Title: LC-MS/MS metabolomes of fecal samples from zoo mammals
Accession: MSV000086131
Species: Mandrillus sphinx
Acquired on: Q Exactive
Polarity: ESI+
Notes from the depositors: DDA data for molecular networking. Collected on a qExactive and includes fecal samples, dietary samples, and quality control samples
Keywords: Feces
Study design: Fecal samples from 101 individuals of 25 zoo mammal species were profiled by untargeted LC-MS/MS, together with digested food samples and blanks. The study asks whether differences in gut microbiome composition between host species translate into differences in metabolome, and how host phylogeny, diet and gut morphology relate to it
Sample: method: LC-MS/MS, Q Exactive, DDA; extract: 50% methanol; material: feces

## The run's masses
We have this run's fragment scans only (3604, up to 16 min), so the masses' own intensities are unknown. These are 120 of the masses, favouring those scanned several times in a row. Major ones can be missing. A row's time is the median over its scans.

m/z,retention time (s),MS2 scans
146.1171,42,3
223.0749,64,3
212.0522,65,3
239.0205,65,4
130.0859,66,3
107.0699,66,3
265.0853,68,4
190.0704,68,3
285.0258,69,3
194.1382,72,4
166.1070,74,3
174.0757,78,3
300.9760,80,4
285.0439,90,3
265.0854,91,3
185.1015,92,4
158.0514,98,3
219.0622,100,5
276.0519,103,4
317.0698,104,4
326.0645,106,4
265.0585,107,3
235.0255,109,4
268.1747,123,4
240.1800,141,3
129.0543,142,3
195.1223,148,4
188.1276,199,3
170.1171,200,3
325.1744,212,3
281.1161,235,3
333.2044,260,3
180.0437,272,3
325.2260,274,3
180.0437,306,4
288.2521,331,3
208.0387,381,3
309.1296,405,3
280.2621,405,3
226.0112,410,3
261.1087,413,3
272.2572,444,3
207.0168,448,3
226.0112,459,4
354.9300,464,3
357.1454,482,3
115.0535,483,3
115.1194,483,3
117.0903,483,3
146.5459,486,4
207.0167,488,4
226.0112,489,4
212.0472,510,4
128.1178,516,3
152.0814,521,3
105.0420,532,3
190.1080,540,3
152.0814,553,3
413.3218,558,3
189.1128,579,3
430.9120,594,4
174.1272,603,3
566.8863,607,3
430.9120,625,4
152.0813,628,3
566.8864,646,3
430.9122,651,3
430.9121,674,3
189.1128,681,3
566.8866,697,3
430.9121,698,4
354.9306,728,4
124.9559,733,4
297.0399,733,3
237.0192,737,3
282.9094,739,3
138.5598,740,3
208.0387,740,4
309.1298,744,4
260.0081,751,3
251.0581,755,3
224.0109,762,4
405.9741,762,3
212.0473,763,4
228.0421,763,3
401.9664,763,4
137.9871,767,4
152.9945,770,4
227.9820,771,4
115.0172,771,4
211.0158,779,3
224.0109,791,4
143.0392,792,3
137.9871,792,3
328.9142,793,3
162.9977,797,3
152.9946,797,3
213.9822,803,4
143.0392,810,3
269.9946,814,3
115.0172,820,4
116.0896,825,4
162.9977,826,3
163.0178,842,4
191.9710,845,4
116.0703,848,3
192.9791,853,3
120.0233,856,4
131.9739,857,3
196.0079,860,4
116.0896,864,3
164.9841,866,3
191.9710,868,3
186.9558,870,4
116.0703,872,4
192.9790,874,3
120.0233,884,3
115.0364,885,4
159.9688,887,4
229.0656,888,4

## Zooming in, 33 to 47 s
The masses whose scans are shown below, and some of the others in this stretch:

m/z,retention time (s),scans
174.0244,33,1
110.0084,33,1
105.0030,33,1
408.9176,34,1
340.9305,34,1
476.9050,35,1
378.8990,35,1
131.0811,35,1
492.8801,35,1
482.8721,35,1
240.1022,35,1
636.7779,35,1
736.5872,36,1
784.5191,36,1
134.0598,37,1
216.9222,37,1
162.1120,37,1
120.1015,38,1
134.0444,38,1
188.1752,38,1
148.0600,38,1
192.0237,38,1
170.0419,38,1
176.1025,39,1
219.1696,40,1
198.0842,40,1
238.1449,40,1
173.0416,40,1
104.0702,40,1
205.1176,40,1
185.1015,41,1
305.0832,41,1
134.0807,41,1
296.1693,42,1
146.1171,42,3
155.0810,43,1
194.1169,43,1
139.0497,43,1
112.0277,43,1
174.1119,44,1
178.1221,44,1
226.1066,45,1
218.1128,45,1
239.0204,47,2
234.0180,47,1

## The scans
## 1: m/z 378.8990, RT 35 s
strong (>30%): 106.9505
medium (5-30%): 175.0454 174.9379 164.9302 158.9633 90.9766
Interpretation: Likely inorganic or metal-containing ion.

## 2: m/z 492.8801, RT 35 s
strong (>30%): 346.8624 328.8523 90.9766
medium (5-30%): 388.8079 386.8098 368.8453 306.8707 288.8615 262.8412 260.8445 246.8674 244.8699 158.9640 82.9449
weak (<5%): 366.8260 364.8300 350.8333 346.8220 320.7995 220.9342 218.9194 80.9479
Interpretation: Likely inorganic or metal-containing ion.

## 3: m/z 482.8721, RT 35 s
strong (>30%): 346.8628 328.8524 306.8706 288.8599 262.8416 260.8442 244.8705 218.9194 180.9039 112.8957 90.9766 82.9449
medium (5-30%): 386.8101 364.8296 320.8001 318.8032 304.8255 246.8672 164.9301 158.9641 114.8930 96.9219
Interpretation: Likely inorganic or metal-containing ion.

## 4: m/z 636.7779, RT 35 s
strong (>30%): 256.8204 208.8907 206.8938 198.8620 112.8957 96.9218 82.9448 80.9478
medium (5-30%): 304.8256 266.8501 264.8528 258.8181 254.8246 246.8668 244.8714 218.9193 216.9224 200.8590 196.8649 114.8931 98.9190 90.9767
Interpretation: Likely inorganic or metal-containing ion.

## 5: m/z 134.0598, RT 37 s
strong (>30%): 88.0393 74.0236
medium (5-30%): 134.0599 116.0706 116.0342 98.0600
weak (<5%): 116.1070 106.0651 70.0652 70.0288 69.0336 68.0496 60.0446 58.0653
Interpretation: Ion formula C8H8NO+; adduct and structure open. Some main peaks are unassigned, so the spectrum may be mixed.

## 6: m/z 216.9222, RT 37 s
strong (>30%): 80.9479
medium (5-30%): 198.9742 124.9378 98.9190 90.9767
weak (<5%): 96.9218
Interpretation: Likely inorganic or metal-containing ion.

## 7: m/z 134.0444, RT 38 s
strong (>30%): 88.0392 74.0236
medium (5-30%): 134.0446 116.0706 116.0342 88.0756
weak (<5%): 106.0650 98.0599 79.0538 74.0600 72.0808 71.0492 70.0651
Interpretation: Fragment formulas: 116.0342 C4H6NO3+, 88.0392 C3H6NO2+, 74.0236 C2H4NO2+. Ion formula C4H8NO4+; adduct and structure open. Likely class: Carboxylic acids and derivatives.

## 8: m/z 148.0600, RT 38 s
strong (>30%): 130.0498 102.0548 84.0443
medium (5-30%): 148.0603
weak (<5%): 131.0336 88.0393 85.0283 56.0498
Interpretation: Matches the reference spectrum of glutamic acid. Formula C5H9NO4, ion [M+H]+, structure NC(CCC(=O)O)C(=O)O. Compound class: Carboxylic acids and derivatives.

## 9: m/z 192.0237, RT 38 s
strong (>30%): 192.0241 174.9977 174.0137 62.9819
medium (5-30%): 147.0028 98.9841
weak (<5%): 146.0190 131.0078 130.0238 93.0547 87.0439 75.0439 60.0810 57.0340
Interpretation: Elutes with scan 8, and the two masses fit one molecule, C5H9NO4, as [M+H]+ there and [M+2Na-H]+ here. Going by this scan only: Neutral losses: NH3 to 174.9977, H2O to 174.0137, CH3NO to 147.0028, C5H7NO3 to 62.9819.

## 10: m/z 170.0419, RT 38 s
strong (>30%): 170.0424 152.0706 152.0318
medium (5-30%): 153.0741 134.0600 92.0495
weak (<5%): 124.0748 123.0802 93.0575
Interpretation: Appears at about the same time as scan 8, and the two masses fit one molecule, C5H9NO4, as [M+H]+ there and [M+Na]+ here. That would make the ion C5H9NNaO4+.

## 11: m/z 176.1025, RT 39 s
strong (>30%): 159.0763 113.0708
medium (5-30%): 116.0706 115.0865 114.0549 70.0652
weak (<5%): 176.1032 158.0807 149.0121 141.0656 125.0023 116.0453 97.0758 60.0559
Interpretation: Fragment formulas: 159.0763 C6H11N2O3+, 116.0706 C5H10NO2+, 115.0865 C5H11N2O+, 114.0549 C5H8NO2+, 113.0708 C5H9N2O+, 70.0652 C4H8N+. Level 2: Citrulline | C6H13N3O3 | [M+H]+ | NC(=O)NCCCC(N)C(=O)O. Compound class: Carboxylic acids and derivatives.

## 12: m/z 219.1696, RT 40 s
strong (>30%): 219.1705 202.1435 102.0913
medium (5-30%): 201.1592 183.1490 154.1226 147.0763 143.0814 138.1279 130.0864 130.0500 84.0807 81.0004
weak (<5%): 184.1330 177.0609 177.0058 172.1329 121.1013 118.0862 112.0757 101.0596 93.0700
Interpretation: Peaks explained: 202.1435 C10H20NO3+, 102.0913 C5H12NO+, 84.0807 C5H10N+. Ion formula C10H23N2O3+; adduct and structure open. Likely class: Carboxylic acids and derivatives.

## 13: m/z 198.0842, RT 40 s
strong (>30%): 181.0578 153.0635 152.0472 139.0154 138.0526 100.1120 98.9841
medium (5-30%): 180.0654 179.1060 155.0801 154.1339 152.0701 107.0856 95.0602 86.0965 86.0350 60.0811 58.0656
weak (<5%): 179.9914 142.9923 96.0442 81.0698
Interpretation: Comes out with scan 11, and together they fit one molecule, C6H13N3O3, as [M+H]+ there and [M+Na]+ here. Without that clue: Neutral losses: NH3 to 181.0578, HNCO to 155.0801, CH3NO to 153.0635. Small ions: 60.0811 C3H10N+, 58.0656 C3H8N+.

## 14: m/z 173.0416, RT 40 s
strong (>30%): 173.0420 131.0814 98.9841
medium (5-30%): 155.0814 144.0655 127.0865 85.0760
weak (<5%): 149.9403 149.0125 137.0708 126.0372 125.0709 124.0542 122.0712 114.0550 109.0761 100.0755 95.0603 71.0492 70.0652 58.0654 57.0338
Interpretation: Unknown.

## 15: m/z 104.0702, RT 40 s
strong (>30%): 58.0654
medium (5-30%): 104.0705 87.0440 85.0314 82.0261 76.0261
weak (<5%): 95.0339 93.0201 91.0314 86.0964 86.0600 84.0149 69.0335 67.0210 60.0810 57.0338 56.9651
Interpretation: Neutral losses: CH2O2 to 58.0654. Assigned product ions: 87.0440 C4H7O2+, 58.0654 C3H8N+. C4H10NO2+; most likely C4H9NO2 as [M+H]+. No structure assigned.

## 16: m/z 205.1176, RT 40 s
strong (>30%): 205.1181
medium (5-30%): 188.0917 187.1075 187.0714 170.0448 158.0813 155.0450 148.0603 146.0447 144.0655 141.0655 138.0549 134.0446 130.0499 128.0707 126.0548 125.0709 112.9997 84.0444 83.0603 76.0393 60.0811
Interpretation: Ion formula C8H17N2O4+; adduct and structure open.
Candidates for C8H16N2O4 [M+H]+, with the chance of each:
  9% NCCCNC(CCC(=O)O)C(=O)O
  7% 2-acetamido-4-amino-2,4,6-trideoxy-galactose, CC(=O)NC1C(O)OC(C)C(N)C1O
  84% not listed

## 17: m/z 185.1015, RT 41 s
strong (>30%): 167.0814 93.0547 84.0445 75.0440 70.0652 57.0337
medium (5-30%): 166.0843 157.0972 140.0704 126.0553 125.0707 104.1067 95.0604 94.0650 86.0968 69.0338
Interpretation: Possibly a dimer of the ion at 93.0547. Small ions: 140.0704 C7H10NO2+, 93.0547 C3H9O3+, 84.0445 C4H6NO+, 70.0652 C4H8N+, 57.0337 C3H5O+. Commonly read as 84.0445 (glutamate or glutamine fragment), 70.0652 (proline immonium), though other structures fit.

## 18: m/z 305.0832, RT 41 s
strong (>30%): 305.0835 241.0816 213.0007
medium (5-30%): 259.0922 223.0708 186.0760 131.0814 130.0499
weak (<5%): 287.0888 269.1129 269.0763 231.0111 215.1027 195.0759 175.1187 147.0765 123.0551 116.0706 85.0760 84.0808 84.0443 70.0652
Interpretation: Small ions: 85.0760 C4H9N2+, 84.0808 C5H10N+, 70.0652 C4H8N+.

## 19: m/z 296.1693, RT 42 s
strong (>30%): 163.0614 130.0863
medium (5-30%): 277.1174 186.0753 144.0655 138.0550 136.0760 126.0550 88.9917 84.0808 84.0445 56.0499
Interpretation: Small ions: 138.0550 C7H8NO2+, 130.0863 C6H12NO2+, 126.0550 C6H8NO2+, 84.0808 C5H10N+, 84.0445 C4H6NO+. Commonly read as 84.0808 (lysine or pipecolate immonium), though other structures fit.

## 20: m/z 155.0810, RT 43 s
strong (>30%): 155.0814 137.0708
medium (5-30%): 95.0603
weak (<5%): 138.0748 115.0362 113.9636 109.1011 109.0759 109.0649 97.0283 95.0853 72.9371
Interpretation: Ion formula C7H11N2O2+; adduct and structure open.

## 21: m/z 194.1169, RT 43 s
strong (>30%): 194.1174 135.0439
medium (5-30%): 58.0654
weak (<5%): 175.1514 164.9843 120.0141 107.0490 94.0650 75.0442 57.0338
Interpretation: Neutral losses: C3H9N to 135.0439. Tentatively (4-carboxyphenyl)methyl-trimethylazanium, C[N+](C)(C)Cc1ccc(C(=O)O)cc1 or a related isomer (C11H16NO2, [M]+).
Candidates for C11H16NO2 [M]+, with the chance of each:
  49% (4-carboxyphenyl)methyl-trimethylazanium, C[N+](C)(C)Cc1ccc(C(=O)O)cc1
  6% (3-carboxyphenyl)methyl-trimethylazanium, C[N+](C)(C)Cc1cccc(C(=O)O)c1
  45% not listed

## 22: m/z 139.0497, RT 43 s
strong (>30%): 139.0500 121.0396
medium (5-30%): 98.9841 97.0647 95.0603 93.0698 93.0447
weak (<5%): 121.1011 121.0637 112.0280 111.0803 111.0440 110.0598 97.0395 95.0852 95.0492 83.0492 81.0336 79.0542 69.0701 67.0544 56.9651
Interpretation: Neutral losses: H2O to 121.0396. Tentatively Urocanic acid, O=C(O)C=Cc1cnc[nH]1 (C6H6N2O2, [M+H]+).
Candidates for C6H6N2O2 [M+H]+, with the chance of each:
  63% Urocanic acid, O=C(O)C=Cc1cnc[nH]1
  37% not listed

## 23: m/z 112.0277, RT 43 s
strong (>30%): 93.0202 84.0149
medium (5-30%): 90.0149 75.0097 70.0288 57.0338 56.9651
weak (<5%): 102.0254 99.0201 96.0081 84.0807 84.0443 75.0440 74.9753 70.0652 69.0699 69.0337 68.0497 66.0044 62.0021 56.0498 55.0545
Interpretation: Small ions: 70.0288 C3H4NO+.

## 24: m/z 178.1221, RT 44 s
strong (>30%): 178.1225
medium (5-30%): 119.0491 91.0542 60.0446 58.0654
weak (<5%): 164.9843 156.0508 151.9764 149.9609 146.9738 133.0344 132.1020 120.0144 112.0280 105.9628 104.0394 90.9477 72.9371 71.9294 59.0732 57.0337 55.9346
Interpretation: Neutral losses: C3H9N to 119.0491. Fragments: 119.0491 C8H7O+, 91.0542 C7H7+, 60.0446 C2H6NO+, 58.0654 C3H8N+. C11H16NO+; most likely C11H15NO as [M+H]+. No structure assigned.

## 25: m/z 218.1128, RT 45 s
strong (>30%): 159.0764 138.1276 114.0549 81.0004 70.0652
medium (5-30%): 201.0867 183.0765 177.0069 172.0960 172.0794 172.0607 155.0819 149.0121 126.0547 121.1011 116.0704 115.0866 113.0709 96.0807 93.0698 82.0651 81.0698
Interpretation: Neutral losses: NH3 to 201.0867. Small ions: 172.0607 C7H10NO4+, 159.0764 C6H11N2O3+, 115.0866 C5H11N2O+, 114.0549 C5H8NO2+, 70.0652 C4H8N+. Commonly read as 70.0652 (proline immonium), though other structures fit.

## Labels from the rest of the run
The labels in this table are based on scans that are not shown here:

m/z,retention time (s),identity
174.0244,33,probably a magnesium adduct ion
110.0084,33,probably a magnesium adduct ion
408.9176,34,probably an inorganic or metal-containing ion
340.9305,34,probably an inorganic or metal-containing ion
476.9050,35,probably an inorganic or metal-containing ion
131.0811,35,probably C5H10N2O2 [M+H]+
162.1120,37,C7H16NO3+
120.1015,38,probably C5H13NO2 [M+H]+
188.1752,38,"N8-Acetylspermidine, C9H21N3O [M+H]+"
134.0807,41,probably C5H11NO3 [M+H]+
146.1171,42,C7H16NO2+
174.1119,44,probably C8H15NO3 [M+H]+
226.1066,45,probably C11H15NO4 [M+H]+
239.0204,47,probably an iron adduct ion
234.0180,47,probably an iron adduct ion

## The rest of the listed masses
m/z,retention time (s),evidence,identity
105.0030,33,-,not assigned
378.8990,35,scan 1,probably an inorganic or metal-containing ion
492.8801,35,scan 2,probably an inorganic or metal-containing ion
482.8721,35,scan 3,probably an inorganic or metal-containing ion
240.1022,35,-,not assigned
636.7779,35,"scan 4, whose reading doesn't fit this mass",not assigned
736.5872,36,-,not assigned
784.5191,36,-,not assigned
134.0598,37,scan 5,probably C8H8NO+ (the spectrum may be mixed)
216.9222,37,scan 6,probably an inorganic or metal-containing ion
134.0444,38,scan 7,C4H8NO4+
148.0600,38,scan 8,"putatively glutamic acid, C5H9NO4 [M+H]+"
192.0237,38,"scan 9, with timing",probably [M+2Na-H]+ of the molecule that gives 148.0600 (putatively glutamic acid)
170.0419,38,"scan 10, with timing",probably [M+Na]+ of the molecule that gives 148.0600 (putatively glutamic acid)
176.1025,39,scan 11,"putatively Citrulline, C6H13N3O3 [M+H]+"
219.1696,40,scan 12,C10H23N2O3+
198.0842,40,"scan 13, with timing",probably [M+Na]+ of the molecule that gives 176.1025 (putatively Citrulline)
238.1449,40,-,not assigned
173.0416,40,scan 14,not assigned
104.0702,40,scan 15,probably C4H9NO2 [M+H]+
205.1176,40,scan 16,C8H17N2O4+
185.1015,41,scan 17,not assigned
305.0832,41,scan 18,not assigned
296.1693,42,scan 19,not assigned
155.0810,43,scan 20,C7H11N2O2+
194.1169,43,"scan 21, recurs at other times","tentatively (4-carboxyphenyl)methyl-trimethylazanium or an isomer, C11H16NO2 [M]+, usually a lab contaminant (perhaps background, or a peak's tail)"
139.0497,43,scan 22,"tentatively Urocanic acid, C6H6N2O2 [M+H]+"
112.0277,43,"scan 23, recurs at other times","not assigned (perhaps background, or a peak's tail)"
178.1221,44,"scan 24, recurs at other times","probably C11H15NO [M+H]+ (perhaps background, or a peak's tail)"
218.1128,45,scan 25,not assigned

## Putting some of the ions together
- At 38 s, 3 masses probably come from one molecule, putatively glutamic acid (C5H9NO4): 148.0600 [M+H]+, 170.0419 [M+Na]+ and 192.0237 [M+2Na-H]+.
- At 39 s, 2 masses probably come from one molecule, putatively Citrulline (C6H13N3O3): 176.1025 [M+H]+ and 198.0842 [M+Na]+.